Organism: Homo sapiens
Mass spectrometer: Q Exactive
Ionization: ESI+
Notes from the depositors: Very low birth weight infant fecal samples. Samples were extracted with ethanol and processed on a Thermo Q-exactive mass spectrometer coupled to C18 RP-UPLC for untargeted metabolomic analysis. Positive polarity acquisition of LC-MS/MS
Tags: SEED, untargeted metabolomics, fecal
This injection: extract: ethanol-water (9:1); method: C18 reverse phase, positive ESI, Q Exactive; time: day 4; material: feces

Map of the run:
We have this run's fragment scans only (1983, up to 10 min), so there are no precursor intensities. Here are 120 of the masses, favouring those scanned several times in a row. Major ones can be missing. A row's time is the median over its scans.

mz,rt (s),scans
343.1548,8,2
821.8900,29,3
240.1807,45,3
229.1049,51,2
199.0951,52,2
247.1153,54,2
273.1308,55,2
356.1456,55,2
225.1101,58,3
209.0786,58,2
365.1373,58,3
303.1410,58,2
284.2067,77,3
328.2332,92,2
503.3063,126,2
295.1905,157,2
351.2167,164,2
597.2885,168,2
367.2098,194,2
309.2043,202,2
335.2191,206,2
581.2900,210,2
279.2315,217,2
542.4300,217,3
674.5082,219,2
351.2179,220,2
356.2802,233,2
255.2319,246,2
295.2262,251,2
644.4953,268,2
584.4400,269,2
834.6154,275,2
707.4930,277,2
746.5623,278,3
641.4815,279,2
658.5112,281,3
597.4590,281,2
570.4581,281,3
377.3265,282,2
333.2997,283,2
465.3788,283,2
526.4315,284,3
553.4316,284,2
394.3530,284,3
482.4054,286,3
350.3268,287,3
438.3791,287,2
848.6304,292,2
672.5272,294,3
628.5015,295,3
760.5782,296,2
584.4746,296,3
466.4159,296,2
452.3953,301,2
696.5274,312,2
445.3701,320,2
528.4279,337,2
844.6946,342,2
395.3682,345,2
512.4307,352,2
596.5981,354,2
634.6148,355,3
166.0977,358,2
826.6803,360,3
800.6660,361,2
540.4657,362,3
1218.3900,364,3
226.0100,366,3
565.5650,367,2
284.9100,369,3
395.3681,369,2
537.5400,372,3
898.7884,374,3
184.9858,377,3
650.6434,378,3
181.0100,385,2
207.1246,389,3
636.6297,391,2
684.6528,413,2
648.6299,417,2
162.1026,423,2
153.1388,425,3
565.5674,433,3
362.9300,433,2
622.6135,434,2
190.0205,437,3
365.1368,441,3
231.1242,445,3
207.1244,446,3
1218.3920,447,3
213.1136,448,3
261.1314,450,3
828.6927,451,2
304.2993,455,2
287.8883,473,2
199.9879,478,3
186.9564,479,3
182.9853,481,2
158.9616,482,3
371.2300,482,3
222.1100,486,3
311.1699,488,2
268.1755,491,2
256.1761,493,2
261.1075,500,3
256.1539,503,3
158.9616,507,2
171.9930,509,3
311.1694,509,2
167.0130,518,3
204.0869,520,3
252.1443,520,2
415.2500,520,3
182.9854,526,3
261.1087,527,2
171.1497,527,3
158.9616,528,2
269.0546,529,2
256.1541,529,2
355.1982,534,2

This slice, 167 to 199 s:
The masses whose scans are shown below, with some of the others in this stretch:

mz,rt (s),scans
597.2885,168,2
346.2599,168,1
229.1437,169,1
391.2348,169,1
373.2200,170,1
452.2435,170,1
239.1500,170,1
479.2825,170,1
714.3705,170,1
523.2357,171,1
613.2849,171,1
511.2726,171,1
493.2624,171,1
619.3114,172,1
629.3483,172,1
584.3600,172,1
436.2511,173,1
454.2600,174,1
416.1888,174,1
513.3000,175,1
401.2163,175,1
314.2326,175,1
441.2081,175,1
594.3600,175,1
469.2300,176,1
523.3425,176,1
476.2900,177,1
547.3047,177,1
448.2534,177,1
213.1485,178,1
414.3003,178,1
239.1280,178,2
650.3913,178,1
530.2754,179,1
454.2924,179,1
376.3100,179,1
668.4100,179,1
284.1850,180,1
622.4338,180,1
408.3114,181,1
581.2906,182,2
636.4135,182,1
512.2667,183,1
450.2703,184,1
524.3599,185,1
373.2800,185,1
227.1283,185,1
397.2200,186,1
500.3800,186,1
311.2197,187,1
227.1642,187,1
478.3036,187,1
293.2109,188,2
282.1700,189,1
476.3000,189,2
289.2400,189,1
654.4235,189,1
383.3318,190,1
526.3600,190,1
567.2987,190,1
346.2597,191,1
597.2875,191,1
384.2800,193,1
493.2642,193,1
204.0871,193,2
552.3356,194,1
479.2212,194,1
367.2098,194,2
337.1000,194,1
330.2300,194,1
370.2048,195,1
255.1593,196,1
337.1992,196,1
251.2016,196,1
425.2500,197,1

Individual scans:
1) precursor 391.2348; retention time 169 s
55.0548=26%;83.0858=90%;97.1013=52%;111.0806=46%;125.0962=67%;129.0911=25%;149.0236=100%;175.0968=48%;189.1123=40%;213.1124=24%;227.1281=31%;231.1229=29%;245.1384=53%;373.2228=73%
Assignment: Best ion formula, uncertain: C19H35O8+.
Fragment ions: m/z 373.2228 C19H33O7+ loss of H2O | m/z 245.1384 C12H21O5+ loss of C7H14O3 | m/z 231.1229 C11H19O5+ loss of C8H16O3 | m/z 227.1281 C12H19O4+ loss of C7H16O4 | m/z 213.1124 C11H17O4+ loss of C8H18O4 | m/z 189.1123 C9H17O4+ | m/z 175.0968 C8H15O4+ | m/z 149.0236 C8H5O3+ | m/z 129.0911 C7H13O2+ | m/z 125.0962 C8H13O+ | m/z 111.0806 C7H11O+ | m/z 97.1013 C7H13+ | m/z 83.0858 C6H11+ | m/z 55.0548 C4H7+

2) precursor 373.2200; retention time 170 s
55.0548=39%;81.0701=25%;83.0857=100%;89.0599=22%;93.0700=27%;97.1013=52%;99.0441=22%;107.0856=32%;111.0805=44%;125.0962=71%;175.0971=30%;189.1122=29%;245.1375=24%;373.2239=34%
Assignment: Best ion formula, uncertain: C19H33O7+.
Fragment ions: m/z 373.2239 precursor | m/z 245.1375 C12H21O5+ loss of C7H12O2 | m/z 189.1122 C9H17O4+ loss of C10H16O3 | m/z 175.0971 C8H15O4+ loss of C11H18O3 | m/z 125.0962 C8H13O+ | m/z 111.0805 C7H11O+ | m/z 107.0856 C8H11+ | m/z 99.0441 C5H7O2+ | m/z 97.1013 C7H13+ | m/z 93.0700 C7H9+ | m/z 89.0599 C4H9O2+ | m/z 83.0857 C6H11+ | m/z 81.0701 C6H9+ | m/z 55.0548 C4H7+

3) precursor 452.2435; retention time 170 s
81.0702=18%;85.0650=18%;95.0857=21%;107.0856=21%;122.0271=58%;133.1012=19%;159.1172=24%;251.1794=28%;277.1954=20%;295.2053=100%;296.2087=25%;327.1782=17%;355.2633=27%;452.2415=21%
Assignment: Best ion formula, uncertain: C24H38NO5S+. This scan alone may not settle the call.
Fragment ions: m/z 355.2633 C24H35O2+ loss of H3NO3S | m/z 327.1782 C21H27OS+ | m/z 295.2053 C21H27O+ | m/z 277.1954 C21H25+ | m/z 251.1794 C19H23+ | m/z 159.1172 C12H15+ | m/z 122.0271 C3H8NO2S+ | m/z 107.0856 C8H11+ | m/z 95.0857 C7H11+ | m/z 85.0650 C5H9O+ | m/z 81.0702 C6H9+

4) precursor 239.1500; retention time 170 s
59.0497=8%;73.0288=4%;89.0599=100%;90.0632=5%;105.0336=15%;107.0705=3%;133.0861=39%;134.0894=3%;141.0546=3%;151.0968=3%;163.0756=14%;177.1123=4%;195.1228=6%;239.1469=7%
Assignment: [M+H]+ of C10H22O6; probably pentaethylene glycol, OCCOCCOCCOCCOCCO or a near isomer. Likely class: Organooxygen compounds.
Possible structures for C10H22O6 [M+H]+ (probability): pentaethylene glycol, OCCOCCOCCOCCOCCO: 45% | other: 55%
Fragment ions: m/z 239.1469 precursor | m/z 195.1228 C8H19O5+ loss of C2H4O | m/z 177.1123 C8H17O4+ loss of C2H6O2 | m/z 105.0336 C7H5O+ | m/z 89.0599 C4H9O2+ loss of C6H14O4 | m/z 73.0288 C3H5O2+ | m/z 59.0497 C3H7O+ loss of C7H16O5

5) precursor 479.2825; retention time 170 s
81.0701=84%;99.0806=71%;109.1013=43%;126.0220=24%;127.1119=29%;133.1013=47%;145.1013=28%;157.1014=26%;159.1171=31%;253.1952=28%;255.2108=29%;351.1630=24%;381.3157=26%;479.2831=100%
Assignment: Best ion formula, uncertain: C27H43O5S+.
Fragment ions: m/z 479.2831 precursor | m/z 381.3157 C27H41O+ loss of H2O4S | m/z 351.1630 C19H27O4S+ loss of C8H16O | m/z 255.2108 C19H27+ | m/z 253.1952 C19H25+ | m/z 159.1171 C12H15+ | m/z 157.1014 C12H13+ | m/z 145.1013 C11H13+ | m/z 127.1119 C8H15O+ | m/z 109.1013 C8H13+ | m/z 99.0806 C6H11O+ | m/z 81.0701 C6H9+

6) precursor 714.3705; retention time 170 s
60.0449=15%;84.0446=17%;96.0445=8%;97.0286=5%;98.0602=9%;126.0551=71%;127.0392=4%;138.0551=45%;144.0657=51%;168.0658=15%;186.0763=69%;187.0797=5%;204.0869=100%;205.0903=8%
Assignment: Ion formula C35H56NO14+; adduct and structure open.
Fragment ions: m/z 204.0869 C8H14NO5+ | m/z 186.0763 C8H12NO4+ | m/z 168.0658 C8H10NO3+ | m/z 144.0657 C6H10NO3+ | m/z 138.0551 C7H8NO2+ | m/z 127.0392 C6H7O3+ | m/z 126.0551 C6H8NO2+ | m/z 98.0602 C5H8NO+ | m/z 97.0286 C5H5O2+ | m/z 96.0445 C5H6NO+ | m/z 84.0446 C4H6NO+ | m/z 60.0449 C2H6NO+

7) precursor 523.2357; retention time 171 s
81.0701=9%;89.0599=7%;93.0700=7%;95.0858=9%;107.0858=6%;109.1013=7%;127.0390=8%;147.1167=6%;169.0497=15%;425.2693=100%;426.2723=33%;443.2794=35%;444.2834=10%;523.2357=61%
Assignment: Losses from the precursor: SO3 to 443.2794. Low-mass fragments fit 147.1167 C11H15+, 109.1013 C8H13+, 107.0858 C8H11+, 95.0858 C7H11+, 93.0700 C7H9+, 89.0599 C4H9O2+, 81.0701 C6H9+. No formula scored well. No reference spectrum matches.

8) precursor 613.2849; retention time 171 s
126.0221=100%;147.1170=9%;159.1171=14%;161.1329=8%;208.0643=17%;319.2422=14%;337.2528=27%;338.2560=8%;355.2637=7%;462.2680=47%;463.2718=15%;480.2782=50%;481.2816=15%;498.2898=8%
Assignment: [M+NH4]+ of C26H45NO10S2; a weak lead is 3-Sulfocholyltaurine, CC(CCC(=O)NCCS(=O)(=O)O)C1CCC2C3C(O)CC4CC(OS(=O)(=O)O)CCC4(C)C3CC(O)C12C or something close to it.
Possible structures for C26H45NO10S2 [M+NH4]+ (probability): 3-Sulfocholyltaurine, CC(CCC(=O)NCCS(=O)(=O)O)C1CCC2C3C(O)CC4CC(OS(=O)(=O)O)CCC4(C)C3CC(O)C12C: 22% | CC(CCC(=O)NCCS(=O)(=O)O)C1CCC2C3C(OS(=O)(=O)O)CC4CC(O)CCC4(C)C3CC(O)C12C: 16% | other: 62%
Fragment ions: m/z 498.2898 C23H48NO6S2+ loss of C3HNO4 | m/z 480.2782 C22H42NO10+ loss of C4H7NS2 | m/z 355.2637 C24H35O2+ | m/z 208.0643 C7H14NO4S+ | m/z 161.1329 C12H17+ | m/z 159.1171 C12H15+ | m/z 147.1170 C11H15+ | m/z 126.0221 C2H8NO3S+

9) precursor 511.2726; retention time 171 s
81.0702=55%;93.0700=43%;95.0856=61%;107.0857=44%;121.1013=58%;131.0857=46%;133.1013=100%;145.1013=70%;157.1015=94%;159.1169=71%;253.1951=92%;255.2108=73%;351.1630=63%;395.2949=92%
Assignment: Ion C27H43O7S+, likely [M+H]+ of C27H42O7S; structure open. Likely class: Steroids and steroid derivatives.
Fragment ions: m/z 351.1630 C19H27O4S+ loss of C8H16O3 | m/z 255.2108 C19H27+ | m/z 253.1951 C19H25+ | m/z 159.1169 C12H15+ | m/z 157.1015 C12H13+ | m/z 145.1013 C11H13+ | m/z 131.0857 C10H11+ | m/z 121.1013 C9H13+ | m/z 107.0857 C8H11+ | m/z 95.0856 C7H11+ | m/z 93.0700 C7H9+ | m/z 81.0702 C6H9+

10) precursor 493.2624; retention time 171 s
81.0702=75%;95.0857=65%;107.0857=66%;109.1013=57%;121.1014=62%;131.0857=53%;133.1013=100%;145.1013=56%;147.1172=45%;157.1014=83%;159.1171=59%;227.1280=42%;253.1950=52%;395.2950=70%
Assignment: Low-mass fragments fit 159.1171 C12H15+, 157.1014 C12H13+, 147.1172 C11H15+, 145.1013 C11H13+, 131.0857 C10H11+, 121.1014 C9H13+, 109.1013 C8H13+, 107.0857 C8H11+, 95.0857 C7H11+, 81.0702 C6H9+. Ranked ion formulas (unconfirmed): C27H41O6S+, score 0.32; C23H41O11+, score 0.24. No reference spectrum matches.

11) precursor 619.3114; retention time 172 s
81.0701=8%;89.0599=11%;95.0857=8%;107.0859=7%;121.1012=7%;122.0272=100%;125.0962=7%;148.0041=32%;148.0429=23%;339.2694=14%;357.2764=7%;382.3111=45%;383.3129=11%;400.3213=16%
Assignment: Low-mass fragments fit 121.1012 C9H13+, 107.0859 C8H11+, 95.0857 C7H11+, 89.0599 C4H9O2+, 81.0701 C6H9+. No formula scored well. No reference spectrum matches.

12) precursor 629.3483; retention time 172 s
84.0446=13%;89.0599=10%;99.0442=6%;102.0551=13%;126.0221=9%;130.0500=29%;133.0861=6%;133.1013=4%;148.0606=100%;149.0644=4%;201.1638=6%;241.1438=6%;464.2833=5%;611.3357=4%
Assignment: Low-mass fragments fit 130.0500 C5H8NO3+, 102.0551 C4H8NO2+, 89.0599 C4H9O2+, 84.0446 C4H6NO+. Ranked ion formulas (unconfirmed): C27H53N2O14+, score 0.21. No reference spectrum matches.

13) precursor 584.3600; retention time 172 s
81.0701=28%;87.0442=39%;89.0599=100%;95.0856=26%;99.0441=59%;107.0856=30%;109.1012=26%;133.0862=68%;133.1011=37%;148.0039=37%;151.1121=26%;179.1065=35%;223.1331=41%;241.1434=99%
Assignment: Low-mass fragments fit 109.1012 C8H13+, 107.0856 C8H11+, 95.0856 C7H11+, 89.0599 C4H9O2+, 87.0442 C4H7O2+, 81.0701 C6H9+. Commonly read as 89.0599 (polyethylene glycol unit), though other structures fit. Ranked ion formulas (unconfirmed): C34H50NO7+, score 0.17. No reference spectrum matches.

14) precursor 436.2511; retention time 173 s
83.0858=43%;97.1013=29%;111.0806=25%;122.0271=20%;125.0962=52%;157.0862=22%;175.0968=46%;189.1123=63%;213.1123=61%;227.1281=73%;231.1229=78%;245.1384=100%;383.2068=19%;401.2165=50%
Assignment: Best ion formula, uncertain: C20H38NO9+.
Fragment ions: m/z 401.2165 C20H33O8+ loss of H2O + NH3 | m/z 383.2068 C20H31O7+ loss of 2 H2O + NH3 | m/z 245.1384 C12H21O5+ loss of C8H17NO4 | m/z 231.1229 C11H19O5+ | m/z 227.1281 C12H19O4+ | m/z 213.1123 C11H17O4+ | m/z 189.1123 C9H17O4+ | m/z 175.0968 C8H15O4+ | m/z 157.0862 C8H13O3+ | m/z 125.0962 C8H13O+ | m/z 111.0806 C7H11O+ | m/z 97.1013 C7H13+ | m/z 83.0858 C6H11+

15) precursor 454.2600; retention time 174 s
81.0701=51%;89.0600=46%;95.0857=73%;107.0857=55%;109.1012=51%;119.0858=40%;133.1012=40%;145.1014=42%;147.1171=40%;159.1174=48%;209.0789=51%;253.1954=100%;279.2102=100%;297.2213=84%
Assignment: Low-mass fragments fit 159.1174 C12H15+, 147.1171 C11H15+, 145.1014 C11H13+, 119.0858 C9H11+, 109.1012 C8H13+, 107.0857 C8H11+, 95.0857 C7H11+, 89.0600 C4H9O2+, 81.0701 C6H9+. Commonly read as 89.0600 (polyethylene glycol unit), though other structures fit. Ranked ion formulas (unconfirmed): C24H40NO5S+, score 0.13. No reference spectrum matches.

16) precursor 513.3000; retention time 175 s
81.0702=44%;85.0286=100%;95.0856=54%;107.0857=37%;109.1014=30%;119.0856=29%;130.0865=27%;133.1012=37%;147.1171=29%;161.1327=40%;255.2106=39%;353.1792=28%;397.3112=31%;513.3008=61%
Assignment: Low-mass fragments fit 161.1327 C12H17+, 147.1171 C11H15+, 119.0856 C9H11+, 109.1014 C8H13+, 107.0857 C8H11+, 95.0856 C7H11+, 85.0286 C4H5O2+, 81.0702 C6H9+. Ranked ion formulas (unconfirmed): C26H45N2O6S+, score 0.27. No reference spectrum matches.

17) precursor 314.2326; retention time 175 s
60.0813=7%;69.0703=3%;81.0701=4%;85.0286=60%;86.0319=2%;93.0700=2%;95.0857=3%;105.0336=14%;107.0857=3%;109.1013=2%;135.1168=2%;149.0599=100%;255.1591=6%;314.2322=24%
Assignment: [M+H]+ of CAR 10:1, C17H31NO4 (rule-based lipid annotation).
Fragment ions: m/z 314.2322 precursor | m/z 255.1591 C14H23O4+ loss of C3H9N | m/z 149.0599 C9H9O2+ | m/z 105.0336 C7H5O+ | m/z 85.0286 C4H5O2+ | m/z 60.0813 C3H10N+

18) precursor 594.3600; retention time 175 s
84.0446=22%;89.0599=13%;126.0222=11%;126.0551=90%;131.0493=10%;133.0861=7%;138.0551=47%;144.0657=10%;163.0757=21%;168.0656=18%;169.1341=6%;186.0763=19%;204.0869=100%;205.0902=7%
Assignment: [M+H]+ of C32H51NO9; a weak lead is CC(=O)NC1C(OC2C=C3CC(O)CCC3(C)C3CCC4(C)C(C(C)CCC(=O)O)CCC4C23)OC(CO)C(O)C1O or something close to it.
Possible structures (probability): CC(=O)NC1C(OC2C=C3CC(O)CCC3(C)C3CCC4(C)C(C(C)CCC(=O)O)CCC4C23)OC(CO)C(O)C1O as [M+H]+: 34% | CC(=O)NC1C(OC2CCC3(C)C(C2)C(O)C(O)C2C4CCC(C(C)CCC(=O)O)C4(C)CCC23)OC(CO)C(O)C1O as [M+H-H2O]+: 8% | other: 58%
Fragment ions: m/z 204.0869 C8H14NO5+ | m/z 186.0763 C8H12NO4+ | m/z 168.0656 C8H10NO3+ | m/z 163.0757 C10H11O2+ | m/z 144.0657 C6H10NO3+ | m/z 138.0551 C7H8NO2+ | m/z 131.0493 C9H7O+ | m/z 126.0551 C6H8NO2+ | m/z 84.0446 C4H6NO+

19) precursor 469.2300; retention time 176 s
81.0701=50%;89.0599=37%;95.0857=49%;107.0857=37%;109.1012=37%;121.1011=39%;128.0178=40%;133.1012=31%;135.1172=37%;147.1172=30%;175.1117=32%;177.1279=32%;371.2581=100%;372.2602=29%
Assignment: Low-mass fragments fit 147.1172 C11H15+, 135.1172 C10H15+, 121.1011 C9H13+, 109.1012 C8H13+, 107.0857 C8H11+, 95.0857 C7H11+, 89.0599 C4H9O2+, 81.0701 C6H9+. Commonly read as 89.0599 (polyethylene glycol unit), though other structures fit. No formula scored well. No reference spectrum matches.

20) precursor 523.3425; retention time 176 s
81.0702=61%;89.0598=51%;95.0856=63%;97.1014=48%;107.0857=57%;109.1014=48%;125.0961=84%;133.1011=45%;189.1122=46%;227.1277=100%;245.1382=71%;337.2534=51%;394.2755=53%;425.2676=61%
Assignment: Low-mass fragments fit 109.1014 C8H13+, 107.0857 C8H11+, 97.1014 C7H13+, 95.0856 C7H11+, 89.0598 C4H9O2+, 81.0702 C6H9+. Commonly read as 89.0598 (polyethylene glycol unit), though other structures fit. No formula scored well. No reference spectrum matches.

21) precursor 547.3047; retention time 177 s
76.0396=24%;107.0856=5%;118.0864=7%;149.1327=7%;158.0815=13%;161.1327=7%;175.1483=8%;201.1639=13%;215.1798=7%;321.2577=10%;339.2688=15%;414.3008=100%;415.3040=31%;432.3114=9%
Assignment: Ion formula C29H48NaO6S+; adduct and structure open. This ion alone may not settle the call.
Fragment ions: m/z 215.1798 C16H23+ | m/z 201.1639 C15H21+ | m/z 175.1483 C13H19+ | m/z 161.1327 C12H17+ | m/z 149.1327 C11H17+ | m/z 107.0856 C8H11+

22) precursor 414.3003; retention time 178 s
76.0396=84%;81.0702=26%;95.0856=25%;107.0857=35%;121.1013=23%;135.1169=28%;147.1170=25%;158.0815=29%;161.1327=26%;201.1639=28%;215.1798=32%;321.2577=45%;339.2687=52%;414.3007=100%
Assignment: Ion formula C26H40NO3+; adduct and structure open. May be an in-source fragment.
Fragment ions: m/z 414.3007 precursor | m/z 339.2687 C24H35O+ loss of C2H5NO2 | m/z 321.2577 C24H33+ loss of C2H7NO3 | m/z 215.1798 C16H23+ loss of C10H17NO3 | m/z 201.1639 C15H21+ | m/z 161.1327 C12H17+ | m/z 158.0815 C7H12NO3+ | m/z 147.1170 C11H15+ | m/z 135.1169 C10H15+ | m/z 121.1013 C9H13+ | m/z 107.0857 C8H11+ | m/z 95.0856 C7H11+ | m/z 81.0702 C6H9+ | m/z 76.0396 C2H6NO2+

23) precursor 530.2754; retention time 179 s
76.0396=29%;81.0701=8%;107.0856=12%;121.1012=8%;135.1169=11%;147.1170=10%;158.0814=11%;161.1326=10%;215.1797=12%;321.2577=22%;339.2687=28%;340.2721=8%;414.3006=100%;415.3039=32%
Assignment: [M+H]+ of C26H43NO8S; a weak lead is CC(CCC(=O)NCC(=O)O)C1CCC2C3C(O)CC4CC(OS(=O)(=O)O)CCC4(C)C3CCC12C or something close to it.
Fragment ions: m/z 339.2687 C24H35O+ | m/z 321.2577 C24H33+ | m/z 215.1797 C16H23+ | m/z 161.1326 C12H17+ | m/z 158.0814 C7H12NO3+ | m/z 147.1170 C11H15+ | m/z 135.1169 C10H15+ | m/z 121.1012 C9H13+ | m/z 107.0856 C8H11+ | m/z 81.0701 C6H9+ | m/z 76.0396 C2H6NO2+

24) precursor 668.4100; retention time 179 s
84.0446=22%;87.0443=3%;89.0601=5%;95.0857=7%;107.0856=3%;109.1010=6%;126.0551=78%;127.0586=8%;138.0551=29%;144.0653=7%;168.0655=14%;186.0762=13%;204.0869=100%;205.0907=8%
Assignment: Low-mass fragments fit 144.0653 C6H10NO3+, 109.1010 C8H13+, 95.0857 C7H11+, 84.0446 C4H6NO+. Commonly read as 84.0446 (glutamate or glutamine fragment), though other structures fit. No formula scored well. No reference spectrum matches.

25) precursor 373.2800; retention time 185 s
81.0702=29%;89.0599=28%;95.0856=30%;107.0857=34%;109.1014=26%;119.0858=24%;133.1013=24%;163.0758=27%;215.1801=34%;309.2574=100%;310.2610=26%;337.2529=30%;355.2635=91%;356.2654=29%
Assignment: Low-mass fragments fit 119.0858 C9H11+, 109.1014 C8H13+, 107.0857 C8H11+, 95.0856 C7H11+, 89.0599 C4H9O2+, 81.0702 C6H9+. Commonly read as 89.0599 (polyethylene glycol unit), though other structures fit. No formula scored well. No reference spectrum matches.

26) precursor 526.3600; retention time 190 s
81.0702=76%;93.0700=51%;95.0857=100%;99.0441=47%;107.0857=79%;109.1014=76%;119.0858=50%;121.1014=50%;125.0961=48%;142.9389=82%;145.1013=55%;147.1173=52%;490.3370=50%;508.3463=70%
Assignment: Ion C29H52NO5S+, likely [M+H]+ of C29H51NO5S; structure open. This scan alone may not settle the call.
Fragment ions: m/z 508.3463 C29H50NO4S+ loss of H2O | m/z 490.3370 C29H48NO3S+ loss of 2 H2O | m/z 147.1173 C11H15+ | m/z 145.1013 C11H13+ | m/z 125.0961 C8H13O+ | m/z 121.1014 C9H13+ | m/z 119.0858 C9H11+ | m/z 109.1014 C8H13+ | m/z 107.0857 C8H11+ | m/z 99.0441 C5H7O2+ | m/z 95.0857 C7H11+ | m/z 93.0700 C7H9+ | m/z 81.0702 C6H9+

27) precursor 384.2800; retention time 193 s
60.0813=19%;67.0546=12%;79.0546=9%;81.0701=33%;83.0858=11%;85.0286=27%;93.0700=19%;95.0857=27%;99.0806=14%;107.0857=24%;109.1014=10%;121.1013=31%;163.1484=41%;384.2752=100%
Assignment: Low-mass fragments fit 163.1484 C12H19+, 121.1013 C9H13+, 109.1014 C8H13+, 107.0857 C8H11+, 95.0857 C7H11+, 93.0700 C7H9+, 85.0286 C4H5O2+, 83.0858 C6H11+, 81.0701 C6H9+, 79.0546 C6H7+, 67.0546 C5H7+, 60.0813 C3H10N+. Commonly read as 85.0286 (the acylcarnitine marker), though other structures fit. No formula scored well. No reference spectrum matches.

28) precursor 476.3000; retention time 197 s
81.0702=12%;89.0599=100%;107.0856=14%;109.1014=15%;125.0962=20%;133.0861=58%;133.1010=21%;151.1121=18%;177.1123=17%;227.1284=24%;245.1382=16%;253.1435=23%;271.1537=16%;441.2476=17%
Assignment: Best ion formula, uncertain: C27H42NO6+.
Fragment ions: m/z 271.1537 C14H23O5+ | m/z 253.1435 C14H21O4+ | m/z 245.1382 C12H21O5+ | m/z 227.1284 C12H19O4+ | m/z 151.1121 C10H15O+ | m/z 125.0962 C8H13O+ | m/z 109.1014 C8H13+ | m/z 107.0856 C8H11+ | m/z 81.0702 C6H9+

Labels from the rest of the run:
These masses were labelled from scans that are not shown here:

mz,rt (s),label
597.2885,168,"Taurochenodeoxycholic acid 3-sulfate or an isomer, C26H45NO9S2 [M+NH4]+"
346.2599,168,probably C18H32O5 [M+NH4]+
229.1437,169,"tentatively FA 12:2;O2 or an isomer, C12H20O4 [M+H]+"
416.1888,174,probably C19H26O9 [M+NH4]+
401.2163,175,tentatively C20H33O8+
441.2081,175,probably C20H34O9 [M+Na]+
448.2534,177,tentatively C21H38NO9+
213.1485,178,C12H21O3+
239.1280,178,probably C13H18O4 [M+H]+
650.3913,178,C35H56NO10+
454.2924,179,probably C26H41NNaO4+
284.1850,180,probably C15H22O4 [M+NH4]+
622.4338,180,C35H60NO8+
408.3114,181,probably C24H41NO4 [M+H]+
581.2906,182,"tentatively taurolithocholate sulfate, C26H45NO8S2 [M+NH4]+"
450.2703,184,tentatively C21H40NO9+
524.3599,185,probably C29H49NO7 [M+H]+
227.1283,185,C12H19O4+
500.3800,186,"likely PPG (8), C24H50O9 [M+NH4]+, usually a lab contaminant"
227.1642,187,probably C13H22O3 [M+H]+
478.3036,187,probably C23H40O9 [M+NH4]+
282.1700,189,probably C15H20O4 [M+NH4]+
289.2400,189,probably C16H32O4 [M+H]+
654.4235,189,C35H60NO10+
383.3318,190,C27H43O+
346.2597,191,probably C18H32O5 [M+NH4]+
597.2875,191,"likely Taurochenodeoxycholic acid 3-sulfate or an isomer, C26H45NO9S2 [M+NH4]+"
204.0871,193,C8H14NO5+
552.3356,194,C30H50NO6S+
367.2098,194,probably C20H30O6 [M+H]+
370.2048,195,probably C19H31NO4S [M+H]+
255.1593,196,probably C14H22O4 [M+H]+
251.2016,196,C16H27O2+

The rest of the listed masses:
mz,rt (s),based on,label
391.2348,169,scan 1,tentatively C19H35O8+
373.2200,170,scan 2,tentatively C19H33O7+
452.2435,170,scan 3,tentatively C24H38NO5S+
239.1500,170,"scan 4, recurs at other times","likely pentaethylene glycol or an isomer, C10H22O6 [M+H]+, usually a lab contaminant (perhaps background, or a peak's tail)"
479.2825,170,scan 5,tentatively C27H43O5S+
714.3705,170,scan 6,C35H56NO14+
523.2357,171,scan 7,unlabelled
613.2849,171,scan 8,"tentatively 3-Sulfocholyltaurine or an isomer, C26H45NO10S2 [M+NH4]+"
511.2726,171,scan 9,probably C27H42O7S [M+H]+
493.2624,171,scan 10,unlabelled
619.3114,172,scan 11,unlabelled
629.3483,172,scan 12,unlabelled
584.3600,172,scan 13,unlabelled
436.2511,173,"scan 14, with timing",probably [M+NH4]+ of the molecule that gives 441.2081 (C20H34O9)
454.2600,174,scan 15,unlabelled
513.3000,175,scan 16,unlabelled
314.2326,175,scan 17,"CAR 10:1, C17H31NO4 [M+H]+"
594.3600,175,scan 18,"tentatively CC(=O)NC1C(OC2C=C3CC(O)CCC3(C)C3CCC4(C)C(C(C)CCC(=O)O)CCC4C23)OC(CO)C(O)C1O or an isomer, C32H51NO9 [M+H]+"
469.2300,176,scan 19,unlabelled
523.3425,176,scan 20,unlabelled
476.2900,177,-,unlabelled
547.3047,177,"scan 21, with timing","probably C29H48NaO6S+, though it may just be [M+NH4]+ of the molecule that gives 530.2754 (C26H43NO8S)"
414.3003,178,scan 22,C26H40NO3+
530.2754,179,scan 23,"tentatively CC(CCC(=O)NCC(=O)O)C1CCC2C3C(O)CC4CC(OS(=O)(=O)O)CCC4(C)C3CCC12C or an isomer, C26H43NO8S [M+H]+"
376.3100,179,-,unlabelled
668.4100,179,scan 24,unlabelled
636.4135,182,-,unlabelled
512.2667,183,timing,probably [M+H-H2O]+ of the molecule that gives 530.2754 (C26H43NO8S)
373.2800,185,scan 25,unlabelled
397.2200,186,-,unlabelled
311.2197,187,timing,probably [M+Na]+ of the molecule that gives 289.2400 (C16H32O4)
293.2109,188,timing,probably [M+H-2H2O]+ of the molecule that gives 346.2597 (C18H32O5)
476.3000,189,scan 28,tentatively C27H42NO6+
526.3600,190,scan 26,probably C29H51NO5S [M+H]+
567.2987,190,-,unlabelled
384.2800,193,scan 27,unlabelled
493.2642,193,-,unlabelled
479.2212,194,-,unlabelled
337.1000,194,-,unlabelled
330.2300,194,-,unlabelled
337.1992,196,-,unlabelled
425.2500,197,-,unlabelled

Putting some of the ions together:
- At 175 s, 2 masses probably come from one molecule, C20H34O9: 441.2081 [M+Na]+ and 436.2511 [M+NH4]+.
- At 179 s, 2 masses probably come from one molecule, tentatively CC(CCC(=O)NCC(=O)O)C1CCC2C3C(O)CC4CC(OS(=O)(=O)O)CCC4(C)C3CCC12C or an isomer (C26H43NO8S): 530.2754 [M+H]+ and 512.2667 [M+H-H2O]+.
- At 189 s, 2 masses probably come from one molecule, C16H32O4: 289.2400 [M+H]+ and 311.2197 [M+Na]+.
- At 191 s, 2 masses probably come from one molecule, C18H32O5: 346.2597 [M+NH4]+ and 293.2109 [M+H-2H2O]+.